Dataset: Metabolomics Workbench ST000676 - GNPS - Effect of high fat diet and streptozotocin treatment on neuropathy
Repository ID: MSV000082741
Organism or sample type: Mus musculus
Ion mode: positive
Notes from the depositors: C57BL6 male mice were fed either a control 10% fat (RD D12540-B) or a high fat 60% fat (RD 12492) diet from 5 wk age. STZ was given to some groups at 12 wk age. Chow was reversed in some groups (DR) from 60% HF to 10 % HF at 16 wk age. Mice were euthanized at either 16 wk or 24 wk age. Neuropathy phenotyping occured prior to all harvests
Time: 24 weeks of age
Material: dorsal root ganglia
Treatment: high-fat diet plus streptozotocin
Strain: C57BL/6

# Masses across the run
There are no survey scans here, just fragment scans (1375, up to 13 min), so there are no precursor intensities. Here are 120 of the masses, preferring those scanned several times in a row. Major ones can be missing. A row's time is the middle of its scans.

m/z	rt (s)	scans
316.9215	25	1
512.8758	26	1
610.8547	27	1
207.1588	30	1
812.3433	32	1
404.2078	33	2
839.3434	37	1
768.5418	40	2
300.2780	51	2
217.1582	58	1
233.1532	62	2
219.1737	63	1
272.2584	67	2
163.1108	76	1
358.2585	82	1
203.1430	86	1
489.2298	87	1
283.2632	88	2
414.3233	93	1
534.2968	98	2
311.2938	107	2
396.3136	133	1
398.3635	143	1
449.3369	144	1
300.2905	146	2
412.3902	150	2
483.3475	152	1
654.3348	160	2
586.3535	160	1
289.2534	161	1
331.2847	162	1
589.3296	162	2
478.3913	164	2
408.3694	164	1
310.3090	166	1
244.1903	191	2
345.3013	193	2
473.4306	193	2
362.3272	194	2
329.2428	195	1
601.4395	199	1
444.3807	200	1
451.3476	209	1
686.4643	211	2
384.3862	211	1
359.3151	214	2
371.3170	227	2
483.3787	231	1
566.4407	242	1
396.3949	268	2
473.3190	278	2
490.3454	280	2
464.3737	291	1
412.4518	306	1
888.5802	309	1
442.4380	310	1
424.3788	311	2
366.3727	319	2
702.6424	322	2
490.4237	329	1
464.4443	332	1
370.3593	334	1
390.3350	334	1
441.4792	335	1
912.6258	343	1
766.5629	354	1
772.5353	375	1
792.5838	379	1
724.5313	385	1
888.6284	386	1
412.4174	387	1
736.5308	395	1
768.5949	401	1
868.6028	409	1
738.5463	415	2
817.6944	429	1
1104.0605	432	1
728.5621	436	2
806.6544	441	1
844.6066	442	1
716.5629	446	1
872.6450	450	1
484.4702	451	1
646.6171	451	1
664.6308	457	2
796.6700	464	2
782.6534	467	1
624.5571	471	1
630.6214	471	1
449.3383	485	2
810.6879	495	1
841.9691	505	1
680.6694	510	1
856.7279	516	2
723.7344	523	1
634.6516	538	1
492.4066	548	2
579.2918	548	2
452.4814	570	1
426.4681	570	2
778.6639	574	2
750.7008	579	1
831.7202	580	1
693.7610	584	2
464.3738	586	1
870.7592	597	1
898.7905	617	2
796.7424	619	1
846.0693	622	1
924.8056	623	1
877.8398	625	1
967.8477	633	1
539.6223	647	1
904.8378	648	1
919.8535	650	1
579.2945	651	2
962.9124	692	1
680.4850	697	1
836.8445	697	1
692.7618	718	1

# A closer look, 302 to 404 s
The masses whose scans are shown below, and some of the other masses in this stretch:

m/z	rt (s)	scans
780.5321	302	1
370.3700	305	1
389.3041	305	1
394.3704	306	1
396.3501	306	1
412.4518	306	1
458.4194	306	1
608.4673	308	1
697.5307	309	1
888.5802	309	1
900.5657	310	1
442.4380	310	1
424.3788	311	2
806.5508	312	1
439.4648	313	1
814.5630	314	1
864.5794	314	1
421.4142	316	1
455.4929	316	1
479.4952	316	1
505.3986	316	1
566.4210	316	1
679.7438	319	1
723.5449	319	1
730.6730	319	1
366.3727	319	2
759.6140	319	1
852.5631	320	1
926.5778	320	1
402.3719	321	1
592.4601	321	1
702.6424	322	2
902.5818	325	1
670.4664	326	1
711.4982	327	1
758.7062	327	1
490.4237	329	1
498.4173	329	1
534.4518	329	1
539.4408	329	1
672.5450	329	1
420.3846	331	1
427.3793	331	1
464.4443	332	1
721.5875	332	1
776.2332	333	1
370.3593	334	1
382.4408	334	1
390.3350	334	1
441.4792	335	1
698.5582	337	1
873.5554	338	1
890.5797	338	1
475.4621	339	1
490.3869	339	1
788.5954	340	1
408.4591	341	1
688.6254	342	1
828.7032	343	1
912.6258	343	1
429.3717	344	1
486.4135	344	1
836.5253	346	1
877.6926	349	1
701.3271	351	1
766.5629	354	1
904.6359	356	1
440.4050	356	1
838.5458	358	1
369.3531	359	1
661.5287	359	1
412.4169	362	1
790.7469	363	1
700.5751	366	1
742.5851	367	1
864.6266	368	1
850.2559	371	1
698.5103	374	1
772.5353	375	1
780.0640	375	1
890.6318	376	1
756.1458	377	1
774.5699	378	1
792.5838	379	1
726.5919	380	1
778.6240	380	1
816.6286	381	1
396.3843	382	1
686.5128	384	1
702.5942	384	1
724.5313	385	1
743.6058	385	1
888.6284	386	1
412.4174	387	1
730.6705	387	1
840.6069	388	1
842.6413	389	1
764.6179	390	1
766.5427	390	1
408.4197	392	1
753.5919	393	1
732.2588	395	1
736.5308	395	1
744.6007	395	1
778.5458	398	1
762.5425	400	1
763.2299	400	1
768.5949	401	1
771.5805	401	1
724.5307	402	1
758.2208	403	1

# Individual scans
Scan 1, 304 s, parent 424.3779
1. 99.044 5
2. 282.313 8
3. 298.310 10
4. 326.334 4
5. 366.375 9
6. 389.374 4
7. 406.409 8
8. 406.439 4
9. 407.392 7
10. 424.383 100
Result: Not annotated.

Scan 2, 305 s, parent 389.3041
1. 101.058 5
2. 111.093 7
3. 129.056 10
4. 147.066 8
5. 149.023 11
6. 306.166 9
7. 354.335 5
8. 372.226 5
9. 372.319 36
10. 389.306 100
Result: Ion formula probably C25H41O3+. May be an in-source fragment.

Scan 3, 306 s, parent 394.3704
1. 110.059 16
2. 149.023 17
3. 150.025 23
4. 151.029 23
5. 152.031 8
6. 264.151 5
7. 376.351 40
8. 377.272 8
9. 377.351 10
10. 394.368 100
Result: No annotation.

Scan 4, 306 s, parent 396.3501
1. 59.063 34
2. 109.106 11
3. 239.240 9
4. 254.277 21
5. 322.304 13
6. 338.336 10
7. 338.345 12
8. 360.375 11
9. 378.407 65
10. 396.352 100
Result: The ion is C24H46NO3+. A better scan would help confirm this.

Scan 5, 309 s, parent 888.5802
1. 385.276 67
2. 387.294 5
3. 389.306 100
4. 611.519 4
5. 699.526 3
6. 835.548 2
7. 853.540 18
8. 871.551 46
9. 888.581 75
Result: Ion formula probably C50H83NO10P+.
Assigned peaks: m/z 385.276 C25H37O3+; m/z 389.306 C25H41O3+; m/z 853.540 C50H78O9P+; m/z 871.551 C50H80O10P+; m/z 888.581 C50H83NO10P+ precursor

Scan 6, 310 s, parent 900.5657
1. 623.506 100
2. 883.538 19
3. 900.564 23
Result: C47H83NO13P+; most likely C47H79O13P as [M+NH4]+. No structure assigned. Estimated probability 0.90. Class: Glycerophospholipids.
Assigned peaks: m/z 883.538 C47H80O13P+; m/z 900.564 C47H83NO13P+ precursor

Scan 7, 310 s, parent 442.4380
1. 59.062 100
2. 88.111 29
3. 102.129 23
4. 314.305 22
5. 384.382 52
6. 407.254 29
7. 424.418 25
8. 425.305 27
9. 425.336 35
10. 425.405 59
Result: By mass alone: 88.111 C5H14N+.

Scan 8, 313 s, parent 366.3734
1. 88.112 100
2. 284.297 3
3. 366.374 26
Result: C24H48NO+; most likely C24H47NO as [M+H]+. No structure assigned. A better scan would help confirm this. Estimated probability 0.72.
Assigned peaks: m/z 88.112 C5H14N+; m/z 366.374 C24H48NO+ precursor
Possible structures for C24H47NO [M+H]+ (probability): N-pentylnonadec-9-enamide, CCCCCCCCCC=CCCCCCCCC(=O)NCCCCC 13%; something else 87%

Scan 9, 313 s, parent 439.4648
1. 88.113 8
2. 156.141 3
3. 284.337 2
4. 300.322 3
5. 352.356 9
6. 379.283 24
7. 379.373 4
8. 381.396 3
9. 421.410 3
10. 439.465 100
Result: The ion is C28H59N2O+. A better scan would help confirm this.

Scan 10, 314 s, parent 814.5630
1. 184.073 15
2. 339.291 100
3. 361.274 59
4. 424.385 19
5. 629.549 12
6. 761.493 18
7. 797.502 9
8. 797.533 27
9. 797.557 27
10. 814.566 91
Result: The ion is C44H81NO10P+. Estimated probability 0.99. Class: Glycerophospholipids.
Assigned peaks: m/z 184.073 C5H15NO4P+; m/z 339.291 C21H39O3+; m/z 361.274 C23H37O3+; m/z 629.549 C41H73O4+; m/z 797.533 C44H78O10P+; m/z 797.557 C44H80NO9P+•; m/z 814.566 C44H81NO10P+ precursor

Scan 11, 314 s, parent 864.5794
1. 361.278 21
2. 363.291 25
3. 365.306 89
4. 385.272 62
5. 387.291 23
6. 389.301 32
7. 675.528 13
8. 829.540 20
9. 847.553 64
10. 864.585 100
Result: Losses from the precursor: NH3 to 847.553, H2O + NH3 to 829.540.

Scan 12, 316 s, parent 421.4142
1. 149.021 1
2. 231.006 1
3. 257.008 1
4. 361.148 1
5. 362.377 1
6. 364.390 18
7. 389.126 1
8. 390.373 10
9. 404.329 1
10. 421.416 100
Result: Ion formula probably C27H53N2O+. A better scan would help confirm this.

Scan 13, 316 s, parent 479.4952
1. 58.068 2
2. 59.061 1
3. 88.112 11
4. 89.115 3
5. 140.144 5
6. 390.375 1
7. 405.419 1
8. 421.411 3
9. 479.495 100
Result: Ion formula probably C31H63N2O+. Estimated probability 0.62.
Assigned peaks: m/z 59.061 C2H7N2+; m/z 88.112 C5H14N+; m/z 140.144 C9H18N+; m/z 405.419 C27H53N2+; m/z 479.495 C31H63N2O+ precursor

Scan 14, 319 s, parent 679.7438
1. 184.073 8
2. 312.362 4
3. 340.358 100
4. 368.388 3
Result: Tentative formulas, best first: C45H95N2O+, score 0.11.

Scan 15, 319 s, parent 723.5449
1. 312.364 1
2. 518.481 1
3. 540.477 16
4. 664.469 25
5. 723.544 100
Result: C39H77N2NaO6P+; most likely C39H77N2O6P as [M+Na]+. No structure assigned. Estimated probability 0.86.
Assigned peaks: m/z 664.469 C36H68NNaO6P+; m/z 723.544 C39H77N2NaO6P+ precursor

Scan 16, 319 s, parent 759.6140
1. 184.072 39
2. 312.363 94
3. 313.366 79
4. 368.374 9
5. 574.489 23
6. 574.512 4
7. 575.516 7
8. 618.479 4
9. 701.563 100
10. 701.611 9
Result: Ion formula probably C44H85N2NaO4P+. A better scan would help confirm this. Estimated probability 0.71.
Assigned peaks: m/z 312.363 C21H46N+; m/z 701.563 C42H79NaO4P+

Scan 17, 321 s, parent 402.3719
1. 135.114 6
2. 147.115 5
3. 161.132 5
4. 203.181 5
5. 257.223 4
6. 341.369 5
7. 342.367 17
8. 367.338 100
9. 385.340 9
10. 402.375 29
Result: The ion is C27H48NO+. Estimated probability 0.95. Class: Steroids and steroid derivatives. A better scan would help confirm this.
Assigned peaks: m/z 161.132 C12H17+; m/z 367.338 C27H43+; m/z 402.375 C27H48NO+ precursor

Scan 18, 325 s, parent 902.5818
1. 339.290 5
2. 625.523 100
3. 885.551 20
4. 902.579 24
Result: The ion is C47H85NO13P+. Estimated probability 1.00. Class: Glycerophospholipids.
Assigned peaks: m/z 339.290 C21H39O3+; m/z 885.551 C47H82O13P+; m/z 902.579 C47H85NO13P+ precursor

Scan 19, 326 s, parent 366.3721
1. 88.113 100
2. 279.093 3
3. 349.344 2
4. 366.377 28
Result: Ion formula probably C24H48NO+. Estimated probability 0.68.
Assigned peaks: m/z 88.113 C5H14N+; m/z 366.377 C24H48NO+ precursor

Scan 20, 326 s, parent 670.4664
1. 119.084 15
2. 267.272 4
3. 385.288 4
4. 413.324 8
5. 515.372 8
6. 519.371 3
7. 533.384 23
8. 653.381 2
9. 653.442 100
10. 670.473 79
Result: C40H64NO7+; most likely C40H60O7 as [M+NH4]+. No structure assigned. Estimated probability 0.79.
Assigned peaks: m/z 119.084 C9H11+; m/z 413.324 C24H45O5+; m/z 515.372 C32H51O5+; m/z 533.384 C32H53O6+; m/z 653.442 C40H61O7+; m/z 670.473 C40H64NO7+ precursor

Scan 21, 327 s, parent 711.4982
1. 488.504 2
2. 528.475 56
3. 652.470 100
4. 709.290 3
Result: Ion formula probably C42H67N2O7+. This ion alone may not settle the call. Estimated probability 0.82.
Assigned peaks: m/z 652.470 C41H64O6+•

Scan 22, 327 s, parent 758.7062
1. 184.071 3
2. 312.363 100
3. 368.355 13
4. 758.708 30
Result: Tentative formulas, best first: C49H92NO4+, score 0.61. If C49H92NO4+: assigned ions: 368.355 C23H46NO2+, 312.363 C21H46N+.

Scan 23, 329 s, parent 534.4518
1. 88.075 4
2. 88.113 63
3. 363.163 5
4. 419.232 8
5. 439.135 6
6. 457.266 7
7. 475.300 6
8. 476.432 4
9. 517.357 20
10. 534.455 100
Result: By mass alone: 88.113 C5H14N+, 88.075 C4H10NO+.

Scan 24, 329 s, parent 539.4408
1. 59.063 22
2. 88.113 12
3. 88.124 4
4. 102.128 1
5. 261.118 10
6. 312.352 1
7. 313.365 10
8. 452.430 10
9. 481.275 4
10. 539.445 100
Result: Ion formula probably C31H59N2O5+. This ion alone may not settle the call.

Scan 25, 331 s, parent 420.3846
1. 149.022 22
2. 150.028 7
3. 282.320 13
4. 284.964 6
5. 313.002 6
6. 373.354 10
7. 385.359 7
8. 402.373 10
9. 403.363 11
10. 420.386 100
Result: Ion formula probably C27H50NO2+.

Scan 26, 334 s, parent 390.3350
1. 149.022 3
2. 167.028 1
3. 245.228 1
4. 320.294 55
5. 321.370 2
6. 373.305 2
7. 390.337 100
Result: The ion is C23H45NNaO2+. This ion alone may not settle the call. Estimated probability 0.96.
Assigned peaks: m/z 373.305 C23H42NaO2+; m/z 390.337 C23H45NNaO2+ precursor

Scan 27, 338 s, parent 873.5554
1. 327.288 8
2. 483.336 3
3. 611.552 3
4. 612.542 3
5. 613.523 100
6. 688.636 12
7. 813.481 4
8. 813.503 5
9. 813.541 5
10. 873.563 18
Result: C46H82O13P+; most likely C46H81O13P as [M+H]+. No structure assigned. Estimated probability 0.91. Class: Glycerophospholipids.
Assigned peaks: m/z 327.288 C20H39O3+; m/z 613.523 C40H69O4+

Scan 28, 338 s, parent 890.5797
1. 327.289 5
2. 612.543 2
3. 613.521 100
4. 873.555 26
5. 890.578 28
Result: Comes out with scan 27, and the two masses fit one molecule, C46H81O13P, as [M+H]+ there and [M+NH4]+ here. [M+NH4]+ of PI 37:4, C46H81O13P (rule-based lipid annotation).
Assigned peaks: m/z 327.289 C20H39O3+; m/z 613.521 C40H69O4+; m/z 873.555 C46H82O13P+; m/z 890.578 C46H85NO13P+ precursor

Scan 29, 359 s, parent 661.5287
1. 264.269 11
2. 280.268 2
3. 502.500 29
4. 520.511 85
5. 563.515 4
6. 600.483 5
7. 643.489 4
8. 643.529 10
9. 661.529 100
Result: Likely the lipid PE-Cer 34:1;O2 (C36H73N2O6P, [M+H]+). Estimated probability 0.72.
Assigned peaks: m/z 264.269 C18H34N+; m/z 502.500 C34H64NO+; m/z 520.511 C34H66NO2+; m/z 661.529 C36H74N2O6P+ precursor

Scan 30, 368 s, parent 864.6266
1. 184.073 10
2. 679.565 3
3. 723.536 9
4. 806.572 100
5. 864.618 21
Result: Ion formula probably C46H88NO13+. What was isolated is the M+2 isotope of that ion.

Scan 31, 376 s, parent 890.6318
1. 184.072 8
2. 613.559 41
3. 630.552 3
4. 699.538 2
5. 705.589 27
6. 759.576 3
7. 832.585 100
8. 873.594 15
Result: Ion formula probably C48H90NO11S+. What was isolated is the M+2 isotope of that ion.

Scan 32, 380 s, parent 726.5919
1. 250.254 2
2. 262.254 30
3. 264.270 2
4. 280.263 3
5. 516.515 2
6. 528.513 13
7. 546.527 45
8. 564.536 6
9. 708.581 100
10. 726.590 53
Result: A weak lead: HexCer 36:2;O2, C42H79NO8, [M+H]+. Estimated probability 0.63.
Assigned peaks: m/z 262.254 C18H32N+; m/z 528.513 C36H66NO+; m/z 546.527 C36H68NO2+; m/z 564.536 C36H70NO3+; m/z 708.581 C42H78NO7+; m/z 726.590 C42H80NO8+ precursor

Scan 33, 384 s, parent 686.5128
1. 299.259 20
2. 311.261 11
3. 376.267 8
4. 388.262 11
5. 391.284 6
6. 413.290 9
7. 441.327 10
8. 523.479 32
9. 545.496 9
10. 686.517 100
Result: Ion formula probably C38H73NO7P+. A better scan would help confirm this. Estimated probability 0.81.
Assigned peaks: m/z 299.259 C18H35O3+; m/z 311.261 C22H33N+•; m/z 388.262 C20H39NO4P+; m/z 391.284 C24H39O4+; m/z 545.496 C36H65O3+; m/z 686.517 C38H73NO7P+ precursor

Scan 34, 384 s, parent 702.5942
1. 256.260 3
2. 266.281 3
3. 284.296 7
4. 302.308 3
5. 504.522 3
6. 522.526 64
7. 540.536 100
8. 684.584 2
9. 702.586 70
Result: Likely the lipid HexCer 34:0;O2 (C40H79NO8, [M+H]+). Estimated probability 0.75.
Assigned peaks: m/z 284.296 C18H38NO+; m/z 522.526 C34H68NO2+; m/z 540.536 C34H70NO3+; m/z 702.586 C40H80NO8+ precursor

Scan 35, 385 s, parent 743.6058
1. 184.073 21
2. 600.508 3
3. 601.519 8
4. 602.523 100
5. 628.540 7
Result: Ion formula probably C42H84N2O6P+. A better scan would help confirm this.

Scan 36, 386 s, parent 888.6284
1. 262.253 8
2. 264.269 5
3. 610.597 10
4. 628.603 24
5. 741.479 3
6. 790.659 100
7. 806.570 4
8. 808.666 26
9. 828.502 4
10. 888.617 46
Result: A weak lead: SHexCer 42:3;O2, C48H89NO11S, [M+H]+. Estimated probability 0.99.
Assigned peaks: m/z 262.253 C18H32N+; m/z 264.269 C18H34N+; m/z 790.659 C48H88NO7+; m/z 808.666 C48H90NO8+; m/z 888.617 C48H90NO11S+ precursor

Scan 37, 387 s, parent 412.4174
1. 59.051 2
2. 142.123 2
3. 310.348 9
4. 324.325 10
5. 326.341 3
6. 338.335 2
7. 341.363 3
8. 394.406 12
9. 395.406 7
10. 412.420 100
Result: Tentative formulas, best first: C26H54NO2+, score 0.93. The first would be C26H53NO2 as [M+H]+. If C26H54NO2+: assigned product ions: 394.406 C26H52NO+, 326.341 C21H44NO+, 324.325 C21H42NO+, 310.348 C21H44N+, 142.123 C8H16NO+. Losses from the precursor: H2O to 394.406.

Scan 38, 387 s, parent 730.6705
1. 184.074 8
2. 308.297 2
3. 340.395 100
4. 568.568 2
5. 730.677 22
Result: Tentative formulas, best first: C47H88NO4+, score 0.29.

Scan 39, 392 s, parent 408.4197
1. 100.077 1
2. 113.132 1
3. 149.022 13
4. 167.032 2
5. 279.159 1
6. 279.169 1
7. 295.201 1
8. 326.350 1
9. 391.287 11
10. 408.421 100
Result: By mass alone: 113.132 C8H17+, 100.077 C5H10NO+.

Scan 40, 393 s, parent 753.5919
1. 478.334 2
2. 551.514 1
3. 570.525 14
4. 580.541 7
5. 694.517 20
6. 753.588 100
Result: Likely the lipid SM 36:1;O2 (C41H83N2O6P, [M+Na]+). Estimated probability 0.88.
Assigned peaks: m/z 694.517 C38H74NNaO6P+; m/z 753.588 C41H83N2NaO6P+ precursor

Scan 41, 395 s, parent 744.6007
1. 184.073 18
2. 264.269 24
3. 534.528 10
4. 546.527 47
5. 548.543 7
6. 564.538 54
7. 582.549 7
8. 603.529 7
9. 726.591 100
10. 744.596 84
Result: A weak lead: HexCer 36:1;O3, C42H81NO9, [M+H]+. Estimated probability 0.54.
Assigned peaks: m/z 264.269 C18H34N+; m/z 534.528 C35H68NO2+; m/z 546.527 C36H68NO2+; m/z 548.543 C36H70NO2+; m/z 564.538 C36H70NO3+; m/z 582.549 C36H72NO4+; m/z 726.591 C42H80NO8+; m/z 744.596 C42H82NO9+ precursor

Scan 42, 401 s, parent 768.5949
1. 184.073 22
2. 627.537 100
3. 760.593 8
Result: C44H83NO7P+; most likely C44H82NO7P as [M+H]+. No structure assigned. Estimated probability 0.75.
Assigned peaks: m/z 184.073 C5H15NO4P+; m/z 627.537 C41H71O4+

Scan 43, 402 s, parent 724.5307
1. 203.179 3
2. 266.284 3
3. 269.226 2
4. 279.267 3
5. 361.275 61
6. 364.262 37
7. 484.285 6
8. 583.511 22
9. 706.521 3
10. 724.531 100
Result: A weak lead: PE O-36:5, C41H74NO7P, [M+H]+. Estimated probability 0.59.
Assigned peaks: m/z 203.179 C15H23+; m/z 266.284 C18H36N+; m/z 279.267 C19H35O+; m/z 361.275 C23H37O3+; m/z 484.285 C25H43NO6P+; m/z 583.511 C39H67O3+; m/z 706.521 C41H73NO6P+; m/z 724.531 C41H75NO7P+ precursor

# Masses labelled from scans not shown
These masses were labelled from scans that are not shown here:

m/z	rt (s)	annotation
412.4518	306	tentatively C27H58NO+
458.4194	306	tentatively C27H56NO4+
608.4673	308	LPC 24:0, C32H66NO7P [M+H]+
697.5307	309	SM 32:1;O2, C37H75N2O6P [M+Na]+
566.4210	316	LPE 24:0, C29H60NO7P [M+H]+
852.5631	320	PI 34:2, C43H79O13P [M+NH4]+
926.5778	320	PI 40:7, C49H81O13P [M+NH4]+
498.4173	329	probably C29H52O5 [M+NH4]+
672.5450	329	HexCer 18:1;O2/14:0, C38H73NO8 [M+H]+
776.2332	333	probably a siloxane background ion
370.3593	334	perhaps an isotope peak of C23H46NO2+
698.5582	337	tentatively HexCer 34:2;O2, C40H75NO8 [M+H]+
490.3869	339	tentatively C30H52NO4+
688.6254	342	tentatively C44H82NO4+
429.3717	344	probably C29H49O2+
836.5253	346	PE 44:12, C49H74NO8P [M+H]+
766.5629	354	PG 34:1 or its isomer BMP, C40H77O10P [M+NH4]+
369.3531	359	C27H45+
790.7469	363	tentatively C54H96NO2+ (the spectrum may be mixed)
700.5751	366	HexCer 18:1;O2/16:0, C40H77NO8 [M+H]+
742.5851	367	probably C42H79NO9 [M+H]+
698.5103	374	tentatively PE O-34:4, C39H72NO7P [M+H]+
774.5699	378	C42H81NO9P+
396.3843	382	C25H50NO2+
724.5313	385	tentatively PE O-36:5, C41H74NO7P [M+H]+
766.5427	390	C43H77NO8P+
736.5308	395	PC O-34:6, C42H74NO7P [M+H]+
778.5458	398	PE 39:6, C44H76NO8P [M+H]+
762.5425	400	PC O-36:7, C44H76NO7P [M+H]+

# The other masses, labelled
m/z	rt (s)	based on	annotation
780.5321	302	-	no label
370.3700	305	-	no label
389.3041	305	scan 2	tentatively C25H41O3+
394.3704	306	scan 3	no label
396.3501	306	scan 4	probably C24H46NO3+
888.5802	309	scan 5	tentatively C50H83NO10P+
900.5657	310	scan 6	probably C47H79O13P [M+NH4]+
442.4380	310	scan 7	no label
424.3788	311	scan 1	no label
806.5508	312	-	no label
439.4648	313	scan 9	probably C28H59N2O+
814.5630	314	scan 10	C44H81NO10P+
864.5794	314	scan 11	no label
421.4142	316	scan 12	tentatively C27H53N2O+
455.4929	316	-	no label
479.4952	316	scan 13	tentatively C31H63N2O+
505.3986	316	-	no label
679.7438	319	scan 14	no label
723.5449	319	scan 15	probably C39H77N2O6P [M+Na]+
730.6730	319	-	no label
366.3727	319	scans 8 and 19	probably C24H47NO [M+H]+
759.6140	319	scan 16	tentatively C44H85N2NaO4P+
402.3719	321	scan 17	probably C27H48NO+
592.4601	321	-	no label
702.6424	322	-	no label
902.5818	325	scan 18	C47H85NO13P+
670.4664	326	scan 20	probably C40H60O7 [M+NH4]+
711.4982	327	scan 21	tentatively C42H67N2O7+
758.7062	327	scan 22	no label
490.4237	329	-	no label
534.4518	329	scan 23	no label
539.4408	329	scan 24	tentatively C31H59N2O5+
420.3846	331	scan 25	tentatively C27H50NO2+
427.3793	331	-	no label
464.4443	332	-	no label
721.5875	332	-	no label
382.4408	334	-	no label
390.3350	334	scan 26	probably C23H45NNaO2+
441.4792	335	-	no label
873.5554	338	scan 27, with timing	probably [M+H]+ of the molecule that gives 890.5797 (PI 37:4)
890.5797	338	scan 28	PI 37:4, C46H81O13P [M+NH4]+
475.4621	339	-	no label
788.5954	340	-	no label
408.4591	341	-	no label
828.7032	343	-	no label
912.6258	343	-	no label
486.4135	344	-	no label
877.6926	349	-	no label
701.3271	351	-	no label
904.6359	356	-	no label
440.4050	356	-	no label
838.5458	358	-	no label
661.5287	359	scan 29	likely PE-Cer 34:1;O2, C36H73N2O6P [M+H]+
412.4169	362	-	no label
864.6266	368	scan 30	perhaps an isotope peak of C46H88NO13+
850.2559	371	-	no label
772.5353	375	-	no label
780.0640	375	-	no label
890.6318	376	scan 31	perhaps an isotope peak of C48H90NO11S+
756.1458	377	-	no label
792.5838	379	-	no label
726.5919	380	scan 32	tentatively HexCer 36:2;O2, C42H79NO8 [M+H]+
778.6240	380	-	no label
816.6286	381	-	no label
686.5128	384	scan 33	tentatively C38H73NO7P+
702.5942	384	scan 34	likely HexCer 34:0;O2, C40H79NO8 [M+H]+
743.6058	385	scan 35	tentatively C42H84N2O6P+
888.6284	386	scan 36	tentatively SHexCer 42:3;O2, C48H89NO11S [M+H]+
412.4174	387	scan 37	no label
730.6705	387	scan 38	no label
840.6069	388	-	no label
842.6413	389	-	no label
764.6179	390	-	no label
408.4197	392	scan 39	no label
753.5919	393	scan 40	likely SM 36:1;O2, C41H83N2O6P [M+Na]+
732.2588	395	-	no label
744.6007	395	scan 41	tentatively HexCer 36:1;O3, C42H81NO9 [M+H]+
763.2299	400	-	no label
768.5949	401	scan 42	probably C44H82NO7P [M+H]+
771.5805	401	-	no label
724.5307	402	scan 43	tentatively PE O-36:5, C41H74NO7P [M+H]+
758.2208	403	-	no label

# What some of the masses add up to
- At 338 s, 2 masses probably come from one molecule, PI 37:4 (C46H81O13P): 890.5797 [M+NH4]+ and 873.5554 [M+H]+.